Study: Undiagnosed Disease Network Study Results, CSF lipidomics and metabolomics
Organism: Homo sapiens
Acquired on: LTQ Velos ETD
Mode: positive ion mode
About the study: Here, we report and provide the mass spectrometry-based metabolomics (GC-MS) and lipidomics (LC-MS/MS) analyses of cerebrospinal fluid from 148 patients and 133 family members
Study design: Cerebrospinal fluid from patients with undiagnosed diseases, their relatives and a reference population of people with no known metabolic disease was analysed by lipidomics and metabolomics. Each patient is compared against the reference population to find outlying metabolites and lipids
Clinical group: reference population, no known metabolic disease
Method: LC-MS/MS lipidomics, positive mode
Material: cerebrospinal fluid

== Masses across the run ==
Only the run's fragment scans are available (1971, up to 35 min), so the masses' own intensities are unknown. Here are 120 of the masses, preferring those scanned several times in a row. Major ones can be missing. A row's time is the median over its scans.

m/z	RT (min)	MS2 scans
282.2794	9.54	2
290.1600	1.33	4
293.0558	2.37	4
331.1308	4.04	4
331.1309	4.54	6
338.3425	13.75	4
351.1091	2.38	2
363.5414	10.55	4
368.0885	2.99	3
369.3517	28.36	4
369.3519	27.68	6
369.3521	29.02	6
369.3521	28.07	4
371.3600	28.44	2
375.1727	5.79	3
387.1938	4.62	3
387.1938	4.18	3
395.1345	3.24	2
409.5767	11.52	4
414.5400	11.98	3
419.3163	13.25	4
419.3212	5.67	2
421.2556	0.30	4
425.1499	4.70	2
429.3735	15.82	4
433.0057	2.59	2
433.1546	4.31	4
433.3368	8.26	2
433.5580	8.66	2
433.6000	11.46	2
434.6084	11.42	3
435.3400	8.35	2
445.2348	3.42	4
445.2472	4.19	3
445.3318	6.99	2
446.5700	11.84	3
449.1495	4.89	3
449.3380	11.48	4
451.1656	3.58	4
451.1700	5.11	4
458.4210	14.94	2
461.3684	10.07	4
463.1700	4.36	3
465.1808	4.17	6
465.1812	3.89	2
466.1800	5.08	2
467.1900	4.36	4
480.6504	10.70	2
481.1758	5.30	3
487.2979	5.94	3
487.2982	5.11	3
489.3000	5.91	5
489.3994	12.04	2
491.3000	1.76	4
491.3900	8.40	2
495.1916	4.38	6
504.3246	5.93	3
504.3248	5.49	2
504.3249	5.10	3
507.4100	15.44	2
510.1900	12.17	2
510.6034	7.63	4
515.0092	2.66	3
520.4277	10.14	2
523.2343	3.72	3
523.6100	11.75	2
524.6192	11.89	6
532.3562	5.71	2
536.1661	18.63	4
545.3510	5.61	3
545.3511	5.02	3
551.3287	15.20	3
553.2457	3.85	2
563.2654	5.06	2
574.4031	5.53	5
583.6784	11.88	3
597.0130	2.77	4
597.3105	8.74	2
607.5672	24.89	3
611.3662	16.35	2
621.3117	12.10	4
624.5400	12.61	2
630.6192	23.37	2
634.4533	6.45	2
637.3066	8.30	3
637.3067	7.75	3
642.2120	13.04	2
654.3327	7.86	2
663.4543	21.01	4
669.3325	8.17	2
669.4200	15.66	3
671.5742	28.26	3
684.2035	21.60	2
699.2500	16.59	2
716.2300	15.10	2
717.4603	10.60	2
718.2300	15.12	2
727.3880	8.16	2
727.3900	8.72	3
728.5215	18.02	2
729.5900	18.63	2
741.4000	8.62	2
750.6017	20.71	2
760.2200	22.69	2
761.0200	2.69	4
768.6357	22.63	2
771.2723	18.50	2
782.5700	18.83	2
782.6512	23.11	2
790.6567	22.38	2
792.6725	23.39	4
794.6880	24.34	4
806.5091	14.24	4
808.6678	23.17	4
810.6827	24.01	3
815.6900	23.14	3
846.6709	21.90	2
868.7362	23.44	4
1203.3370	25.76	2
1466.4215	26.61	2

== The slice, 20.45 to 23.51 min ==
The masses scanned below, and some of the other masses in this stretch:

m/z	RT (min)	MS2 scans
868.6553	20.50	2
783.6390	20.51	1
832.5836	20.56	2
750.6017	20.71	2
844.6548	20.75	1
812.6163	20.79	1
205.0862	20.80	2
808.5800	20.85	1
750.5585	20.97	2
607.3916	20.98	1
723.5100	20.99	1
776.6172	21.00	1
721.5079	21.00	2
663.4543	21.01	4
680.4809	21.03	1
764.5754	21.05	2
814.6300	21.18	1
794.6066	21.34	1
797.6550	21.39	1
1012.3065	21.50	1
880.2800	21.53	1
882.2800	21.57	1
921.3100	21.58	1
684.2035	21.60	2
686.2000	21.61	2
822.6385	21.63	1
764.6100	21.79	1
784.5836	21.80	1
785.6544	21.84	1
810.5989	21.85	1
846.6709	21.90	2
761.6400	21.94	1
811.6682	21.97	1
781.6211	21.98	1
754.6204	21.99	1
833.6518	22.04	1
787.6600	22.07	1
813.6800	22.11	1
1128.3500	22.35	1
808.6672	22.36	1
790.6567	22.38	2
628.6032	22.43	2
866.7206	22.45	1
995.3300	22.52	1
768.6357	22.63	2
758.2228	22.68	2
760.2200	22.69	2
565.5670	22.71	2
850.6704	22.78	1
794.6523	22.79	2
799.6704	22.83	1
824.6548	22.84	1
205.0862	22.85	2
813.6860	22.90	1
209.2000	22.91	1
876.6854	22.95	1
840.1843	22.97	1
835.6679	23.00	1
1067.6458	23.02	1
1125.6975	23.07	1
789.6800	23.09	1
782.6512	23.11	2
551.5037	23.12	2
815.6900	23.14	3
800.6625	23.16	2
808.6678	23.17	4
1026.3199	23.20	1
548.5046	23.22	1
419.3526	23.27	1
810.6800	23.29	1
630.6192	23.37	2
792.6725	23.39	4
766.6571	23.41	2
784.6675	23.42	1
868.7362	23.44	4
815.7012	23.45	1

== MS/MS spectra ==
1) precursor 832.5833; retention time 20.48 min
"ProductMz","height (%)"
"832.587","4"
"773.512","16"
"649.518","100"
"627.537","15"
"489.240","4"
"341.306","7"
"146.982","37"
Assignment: Tentatively the lipid PC 38:4 (C46H84NO8P, [M+Na]+). Estimated probability 0.50.
Fragment ions:
- 832.587 C46H84NNaO8P+ (precursor)
- 773.512 C43H75NaO8P+ (loss of C3H9N)
- 627.537 C41H71O4+
- 489.240 C25H39NaO6P+
- 341.306 C21H41O3+
- 146.982 C2H5NaO4P+

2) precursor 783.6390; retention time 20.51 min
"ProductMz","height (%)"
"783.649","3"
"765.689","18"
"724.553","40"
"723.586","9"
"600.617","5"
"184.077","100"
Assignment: Probably SM 40:3;O2, C45H87N2O6P, as [M+H]+. A better scan would help confirm this. Estimated probability 0.76.

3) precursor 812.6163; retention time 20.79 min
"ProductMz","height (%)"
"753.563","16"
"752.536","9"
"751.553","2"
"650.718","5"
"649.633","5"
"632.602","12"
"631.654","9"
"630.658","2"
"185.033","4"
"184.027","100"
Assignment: Best ion formula, uncertain: C46H87NO8P+. A better scan would help confirm this.

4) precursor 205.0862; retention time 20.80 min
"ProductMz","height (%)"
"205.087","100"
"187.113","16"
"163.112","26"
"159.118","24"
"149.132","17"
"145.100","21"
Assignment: Best ion formula, uncertain: C12H13O3+.

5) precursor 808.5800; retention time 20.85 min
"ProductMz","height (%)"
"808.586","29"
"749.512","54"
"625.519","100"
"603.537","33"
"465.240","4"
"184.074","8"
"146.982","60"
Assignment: Best ion formula, uncertain: C44H84NNaO8P+. Estimated probability 0.64. Class: Glycerophospholipids.
Fragment ions:
- 808.586 C44H84NNaO8P+ (precursor)
- 749.512 C41H75NaO8P+ (loss of C3H9N)
- 603.537 C39H71O4+
- 465.240 C23H39NaO6P+
- 146.982 C2H5NaO4P+

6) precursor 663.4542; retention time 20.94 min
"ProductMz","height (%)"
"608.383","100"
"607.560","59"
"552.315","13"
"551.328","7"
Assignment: Ion formula C42H64O4P+; adduct and structure open. A better scan would help confirm this. Some main peaks are unassigned, so the spectrum may be mixed.

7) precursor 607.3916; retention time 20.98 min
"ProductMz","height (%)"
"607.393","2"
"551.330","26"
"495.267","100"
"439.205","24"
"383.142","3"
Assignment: Ion C38H56O4P+, likely [M+H]+ of C38H55O4P; structure open. Estimated probability 0.88.
Fragment ions:
- 607.393 C38H56O4P+ (precursor)
- 551.330 C34H48O4P+ (loss of C4H8)
- 495.267 C30H40O4P+ (loss of C8H16)
- 439.205 C26H32O4P+ (loss of C12H24)
Possible structures for C38H55O4P [M+H]+ (probability):
- CC(C)(C)c1ccc(OP(=O)(Oc2ccc(C(C)(C)C)cc2C(C)(C)C)Oc2ccc(C(C)(C)C)cc2C(C)(C)C)cc1 (in silico): 16%
- (2-tert-butylphenyl) bis(2,4-ditert-butylphenyl) phosphate, CC(C)(C)c1ccc(OP(=O)(Oc2ccccc2C(C)(C)C)Oc2ccc(C(C)(C)C)cc2C(C)(C)C)c(C(C)(C)C)c1: 4%
- not listed: 80%

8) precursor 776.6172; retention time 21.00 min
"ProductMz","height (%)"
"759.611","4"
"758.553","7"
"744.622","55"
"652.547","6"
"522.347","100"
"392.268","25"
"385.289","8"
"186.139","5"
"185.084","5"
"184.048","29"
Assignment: Best ion formula, uncertain: C43H87NO8P+.

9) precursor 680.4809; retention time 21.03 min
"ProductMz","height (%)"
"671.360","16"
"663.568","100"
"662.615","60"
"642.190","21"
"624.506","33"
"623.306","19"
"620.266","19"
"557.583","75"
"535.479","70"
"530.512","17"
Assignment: Best ion formula, uncertain: C42H67NO4P+. Another ion of the same compound would help confirm this.

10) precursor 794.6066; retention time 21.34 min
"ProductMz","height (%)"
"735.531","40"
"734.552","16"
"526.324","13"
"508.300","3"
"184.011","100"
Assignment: Best ion formula, uncertain: C46H85NO7P+. A better scan would help confirm this.

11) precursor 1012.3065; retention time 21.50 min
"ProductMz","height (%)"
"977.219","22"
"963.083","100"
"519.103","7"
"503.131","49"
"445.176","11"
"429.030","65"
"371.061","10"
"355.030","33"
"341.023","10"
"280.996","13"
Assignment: Likely siloxane background ion. A better scan would help confirm this. Estimated probability 0.93.

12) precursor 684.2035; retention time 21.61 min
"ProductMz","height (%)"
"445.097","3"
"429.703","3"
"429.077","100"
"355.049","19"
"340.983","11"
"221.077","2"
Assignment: Likely siloxane background ion. A better scan would help confirm this. Estimated probability 0.93.

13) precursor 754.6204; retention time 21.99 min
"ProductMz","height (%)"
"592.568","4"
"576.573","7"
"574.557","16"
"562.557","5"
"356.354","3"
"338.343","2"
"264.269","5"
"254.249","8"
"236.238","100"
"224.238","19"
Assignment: Tentatively the lipid HexCer 38:2;O2 (C44H83NO8, [M+H]+). Estimated probability 0.60.
Fragment ions:
- 576.573 C38H74NO2+ (loss of C6H10O6)
- 574.557 C38H72NO2+ (loss of C6H12O6)
- 562.557 C37H72NO2+ (loss of C7H12O6)
- 264.269 C18H34N+
- 254.249 C16H32NO+
- 236.238 C16H30N+
- 224.238 C15H30N+

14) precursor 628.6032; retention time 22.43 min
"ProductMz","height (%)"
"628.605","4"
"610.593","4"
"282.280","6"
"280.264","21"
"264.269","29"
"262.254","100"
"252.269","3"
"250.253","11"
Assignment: Ion formula C42H78NO2+; adduct and structure open. Estimated probability 1.00.
Fragment ions:
- 628.605 C42H78NO2+ (precursor)
- 282.280 C18H36NO+
- 280.264 C18H34NO+
- 264.269 C18H34N+
- 262.254 C18H32N+
- 250.253 C17H32N+

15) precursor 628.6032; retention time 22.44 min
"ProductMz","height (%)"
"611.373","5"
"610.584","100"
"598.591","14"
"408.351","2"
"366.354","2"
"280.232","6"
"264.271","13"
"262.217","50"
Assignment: Best ion formula, uncertain: C42H78NO2+.

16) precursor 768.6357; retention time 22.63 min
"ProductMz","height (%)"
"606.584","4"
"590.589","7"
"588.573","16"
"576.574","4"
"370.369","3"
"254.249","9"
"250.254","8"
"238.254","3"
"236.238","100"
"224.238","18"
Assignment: Ion C45H86NO8+, likely [M+H]+ of C45H85NO8; structure open. Estimated probability 0.93.
Fragment ions:
- 590.589 C39H76NO2+ (loss of C6H10O6)
- 588.573 C39H74NO2+ (loss of C6H12O6)
- 576.574 C38H74NO2+ (loss of C7H12O6)
- 254.249 C16H32NO+
- 250.254 C17H32N+
- 236.238 C16H30N+
- 224.238 C15H30N+

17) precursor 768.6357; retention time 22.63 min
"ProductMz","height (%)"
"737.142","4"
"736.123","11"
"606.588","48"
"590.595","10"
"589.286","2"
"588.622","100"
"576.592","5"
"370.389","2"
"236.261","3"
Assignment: Best ion formula, uncertain: C45H86NO8+. Estimated probability 0.63.

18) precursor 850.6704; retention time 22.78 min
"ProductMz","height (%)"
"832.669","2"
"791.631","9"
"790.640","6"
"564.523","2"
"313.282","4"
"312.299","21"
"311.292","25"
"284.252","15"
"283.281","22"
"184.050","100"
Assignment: Tentatively the lipid PA O-47:6 (C50H89O7P, [M+NH4]+). Estimated probability 0.53.
Fragment ions:
- 791.631 C48H88O6P+ (loss of C2H5NO)

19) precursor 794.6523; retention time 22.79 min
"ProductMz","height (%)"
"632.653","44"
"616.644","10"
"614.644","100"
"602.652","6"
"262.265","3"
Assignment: Ion formula C47H88NO8+; adduct and structure open. A better scan would help confirm this.

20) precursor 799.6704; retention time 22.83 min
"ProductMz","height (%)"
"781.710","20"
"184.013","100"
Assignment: Best ion formula, uncertain: C46H92N2O6P+. A better scan would help confirm this. Estimated probability 0.78.

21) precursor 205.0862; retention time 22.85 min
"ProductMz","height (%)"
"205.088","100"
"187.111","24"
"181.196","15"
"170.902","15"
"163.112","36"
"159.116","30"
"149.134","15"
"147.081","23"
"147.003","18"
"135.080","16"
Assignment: Best ion formula, uncertain: C12H13O3+. A better scan would help confirm this.

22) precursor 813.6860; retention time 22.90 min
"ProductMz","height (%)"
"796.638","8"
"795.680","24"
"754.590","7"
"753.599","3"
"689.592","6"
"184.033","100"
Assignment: Ion formula C47H94N2O6P+; adduct and structure open. A better scan would help confirm this.

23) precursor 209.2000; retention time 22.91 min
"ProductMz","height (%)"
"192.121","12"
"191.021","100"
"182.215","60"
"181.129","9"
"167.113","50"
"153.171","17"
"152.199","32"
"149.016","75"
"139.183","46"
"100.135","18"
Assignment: Likely siloxane background ion. A better scan would help confirm this. Estimated probability 0.93.

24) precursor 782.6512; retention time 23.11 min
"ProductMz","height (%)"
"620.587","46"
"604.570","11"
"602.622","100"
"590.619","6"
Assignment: Best ion formula, uncertain: C46H88NO8+.

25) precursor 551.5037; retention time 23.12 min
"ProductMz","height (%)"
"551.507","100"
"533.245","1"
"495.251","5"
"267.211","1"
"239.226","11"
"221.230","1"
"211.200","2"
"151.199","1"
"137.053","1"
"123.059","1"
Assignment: Ion formula C35H67O4+; adduct and structure open. A better scan would help confirm this.

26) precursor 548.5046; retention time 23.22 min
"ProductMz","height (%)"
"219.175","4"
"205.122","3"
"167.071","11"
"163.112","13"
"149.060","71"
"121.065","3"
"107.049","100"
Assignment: [M+NH4]+ of C35H62O3; probably Irganox 1076, CCCCCCCCCCCCCCCCCCOC(=O)CCc1cc(C(C)(C)C)c(O)c(C(C)(C)C)c1 or a near isomer. Estimated probability 0.81. Class: Fatty Acyls.
Fragment ions:
- 219.175 C15H23O+
- 167.071 C9H11O3+
- 163.112 C11H15O+
- 149.060 C9H9O2+
- 107.049 C7H7O+

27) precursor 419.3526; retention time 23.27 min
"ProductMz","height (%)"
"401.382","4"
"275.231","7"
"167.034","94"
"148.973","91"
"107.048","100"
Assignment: Best ion formula, uncertain: C27H47O3+. A better scan would help confirm this. Some main peaks are unassigned, so the spectrum may be mixed.

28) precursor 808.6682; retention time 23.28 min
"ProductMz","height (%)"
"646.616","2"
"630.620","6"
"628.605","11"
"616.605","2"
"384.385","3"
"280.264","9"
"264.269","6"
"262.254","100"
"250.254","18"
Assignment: Level 3: related to HexCer 36:3;O2, with +C6H12 (+84.0939 Da). Ion C48H90NO8+, neutral C48H89NO8. Most simply C6H12 more (longer chain), position undetermined.
Fragment ions:
- 646.616 C42H80NO3+ (loss of C6H10O5)
- 630.620 C42H80NO2+ (loss of C6H10O6)
- 628.605 C42H78NO2+ (loss of C6H12O6)
- 616.605 C41H78NO2+ (loss of C7H12O6)
- 384.385 C24H50NO2+
- 280.264 C18H34NO+
- 264.269 C18H34N+
- 262.254 C18H32N+
- 250.254 C17H32N+

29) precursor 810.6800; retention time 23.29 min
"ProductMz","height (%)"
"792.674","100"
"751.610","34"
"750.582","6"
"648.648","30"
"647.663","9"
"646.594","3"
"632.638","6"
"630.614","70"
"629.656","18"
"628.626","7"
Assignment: Ion C48H92NO8+, likely [M+H]+ of C48H91NO8; structure open. A better scan would help confirm this. Estimated probability 0.72.
Fragment ions:
- 792.674 C48H90NO7+ (loss of H2O)
- 751.610 C45H83O8+ (loss of C3H9N)
- 628.626 C39H82NO4+ (loss of C9H10O4)

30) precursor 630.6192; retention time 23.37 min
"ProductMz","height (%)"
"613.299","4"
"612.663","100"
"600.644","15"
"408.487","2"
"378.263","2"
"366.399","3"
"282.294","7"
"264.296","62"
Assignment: Ion formula C42H80NO2+; adduct and structure open. A better scan would help confirm this. Some main peaks are unassigned, so the spectrum may be mixed.

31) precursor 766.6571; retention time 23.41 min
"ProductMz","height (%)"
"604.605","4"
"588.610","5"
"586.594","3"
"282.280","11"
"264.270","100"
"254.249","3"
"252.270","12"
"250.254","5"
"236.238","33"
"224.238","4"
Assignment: Ion C46H88NO7+, likely [M+H-H2O]+ of C46H89NO8; structure open. Estimated probability 0.96.
Fragment ions:
- 588.610 C40H78NO+ (loss of C6H10O6)
- 282.280 C18H36NO+
- 264.270 C18H34N+
- 252.270 C17H34N+
- 250.254 C17H32N+
- 236.238 C16H30N+

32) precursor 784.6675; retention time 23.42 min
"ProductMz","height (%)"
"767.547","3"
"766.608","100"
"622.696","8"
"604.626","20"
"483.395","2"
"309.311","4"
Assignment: Best ion formula, uncertain: C46H90NO8+. Some main peaks are unassigned, so the spectrum may be mixed.

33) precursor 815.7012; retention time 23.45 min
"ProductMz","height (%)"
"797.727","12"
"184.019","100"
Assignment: Ion formula C47H96N2O6P+; adduct and structure open.

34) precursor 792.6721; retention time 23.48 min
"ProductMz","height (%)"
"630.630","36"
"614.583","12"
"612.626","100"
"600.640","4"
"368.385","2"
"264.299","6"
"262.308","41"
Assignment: Best ion formula, uncertain: C48H90NO7+. A better scan would help confirm this.

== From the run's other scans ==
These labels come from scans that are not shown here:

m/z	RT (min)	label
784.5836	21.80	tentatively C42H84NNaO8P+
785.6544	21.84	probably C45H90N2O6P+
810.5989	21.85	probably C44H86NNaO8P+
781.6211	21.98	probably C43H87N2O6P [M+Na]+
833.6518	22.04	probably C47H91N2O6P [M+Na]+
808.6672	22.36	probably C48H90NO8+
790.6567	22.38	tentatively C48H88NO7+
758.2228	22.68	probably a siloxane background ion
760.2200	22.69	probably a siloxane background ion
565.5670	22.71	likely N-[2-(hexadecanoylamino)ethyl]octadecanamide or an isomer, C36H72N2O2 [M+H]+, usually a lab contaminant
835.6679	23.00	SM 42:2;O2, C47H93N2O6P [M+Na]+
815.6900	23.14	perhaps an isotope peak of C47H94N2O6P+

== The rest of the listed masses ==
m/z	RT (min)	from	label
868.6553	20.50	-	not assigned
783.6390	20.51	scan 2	likely SM 40:3;O2, C45H87N2O6P [M+H]+
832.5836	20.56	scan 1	tentatively PC 38:4, C46H84NO8P [M+Na]+
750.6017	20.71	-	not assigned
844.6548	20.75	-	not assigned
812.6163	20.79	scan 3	tentatively C46H87NO8P+
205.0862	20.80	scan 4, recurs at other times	tentatively C12H13O3+ (perhaps background, or a peak's tail)
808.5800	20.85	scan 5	tentatively C44H84NNaO8P+
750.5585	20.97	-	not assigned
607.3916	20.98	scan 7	probably C38H55O4P [M+H]+
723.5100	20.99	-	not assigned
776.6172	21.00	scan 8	tentatively C43H87NO8P+
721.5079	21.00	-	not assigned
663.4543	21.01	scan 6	probably C42H64O4P+ (the spectrum may be mixed)
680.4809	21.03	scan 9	tentatively C42H67NO4P+
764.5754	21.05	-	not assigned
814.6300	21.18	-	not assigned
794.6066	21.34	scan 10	tentatively C46H85NO7P+
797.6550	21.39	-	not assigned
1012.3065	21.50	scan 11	probably a siloxane background ion
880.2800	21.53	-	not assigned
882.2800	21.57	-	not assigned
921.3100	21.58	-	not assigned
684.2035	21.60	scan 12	probably a siloxane background ion
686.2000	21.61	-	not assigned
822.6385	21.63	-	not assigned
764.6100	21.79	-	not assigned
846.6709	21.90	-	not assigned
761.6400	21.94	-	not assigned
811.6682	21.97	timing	probably [M+H]+ of the molecule that gives 833.6518 (C47H91N2O6P)
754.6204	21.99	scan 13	tentatively HexCer 38:2;O2, C44H83NO8 [M+H]+
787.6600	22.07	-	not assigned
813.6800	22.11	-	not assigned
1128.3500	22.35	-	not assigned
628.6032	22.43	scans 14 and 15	C42H78NO2+
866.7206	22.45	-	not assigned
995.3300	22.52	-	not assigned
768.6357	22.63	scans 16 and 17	probably C45H85NO8 [M+H]+
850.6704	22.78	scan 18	tentatively PA O-47:6, C50H89O7P [M+NH4]+
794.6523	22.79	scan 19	probably C47H88NO8+
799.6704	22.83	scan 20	tentatively C46H92N2O6P+
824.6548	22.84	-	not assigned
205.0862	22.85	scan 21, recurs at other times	tentatively C12H13O3+ (perhaps background, or a peak's tail)
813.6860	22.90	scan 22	probably C47H94N2O6P+
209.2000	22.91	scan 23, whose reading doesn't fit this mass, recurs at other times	not assigned (perhaps background, or a peak's tail)
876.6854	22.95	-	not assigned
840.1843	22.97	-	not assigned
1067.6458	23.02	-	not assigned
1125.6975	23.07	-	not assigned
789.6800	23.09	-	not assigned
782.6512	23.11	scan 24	tentatively C46H88NO8+
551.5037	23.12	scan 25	probably C35H67O4+
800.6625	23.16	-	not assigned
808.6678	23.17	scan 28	C48H90NO8+
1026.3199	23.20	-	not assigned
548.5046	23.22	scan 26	likely Irganox 1076 or an isomer, C35H62O3 [M+NH4]+, usually a lab contaminant
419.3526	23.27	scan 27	tentatively C27H47O3+ (the spectrum may be mixed)
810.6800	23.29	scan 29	probably C48H91NO8 [M+H]+
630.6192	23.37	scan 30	probably C42H80NO2+ (the spectrum may be mixed)
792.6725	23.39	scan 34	tentatively C48H90NO7+
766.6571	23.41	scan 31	probably C46H89NO8 [M+H-H2O]+
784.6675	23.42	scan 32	tentatively C46H90NO8+ (the spectrum may be mixed)
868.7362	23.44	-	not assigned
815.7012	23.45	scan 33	probably C47H96N2O6P+

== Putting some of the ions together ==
- At 22.04 min, 2 masses probably come from one molecule, C47H91N2O6P: 833.6518 [M+Na]+ and 811.6682 [M+H]+.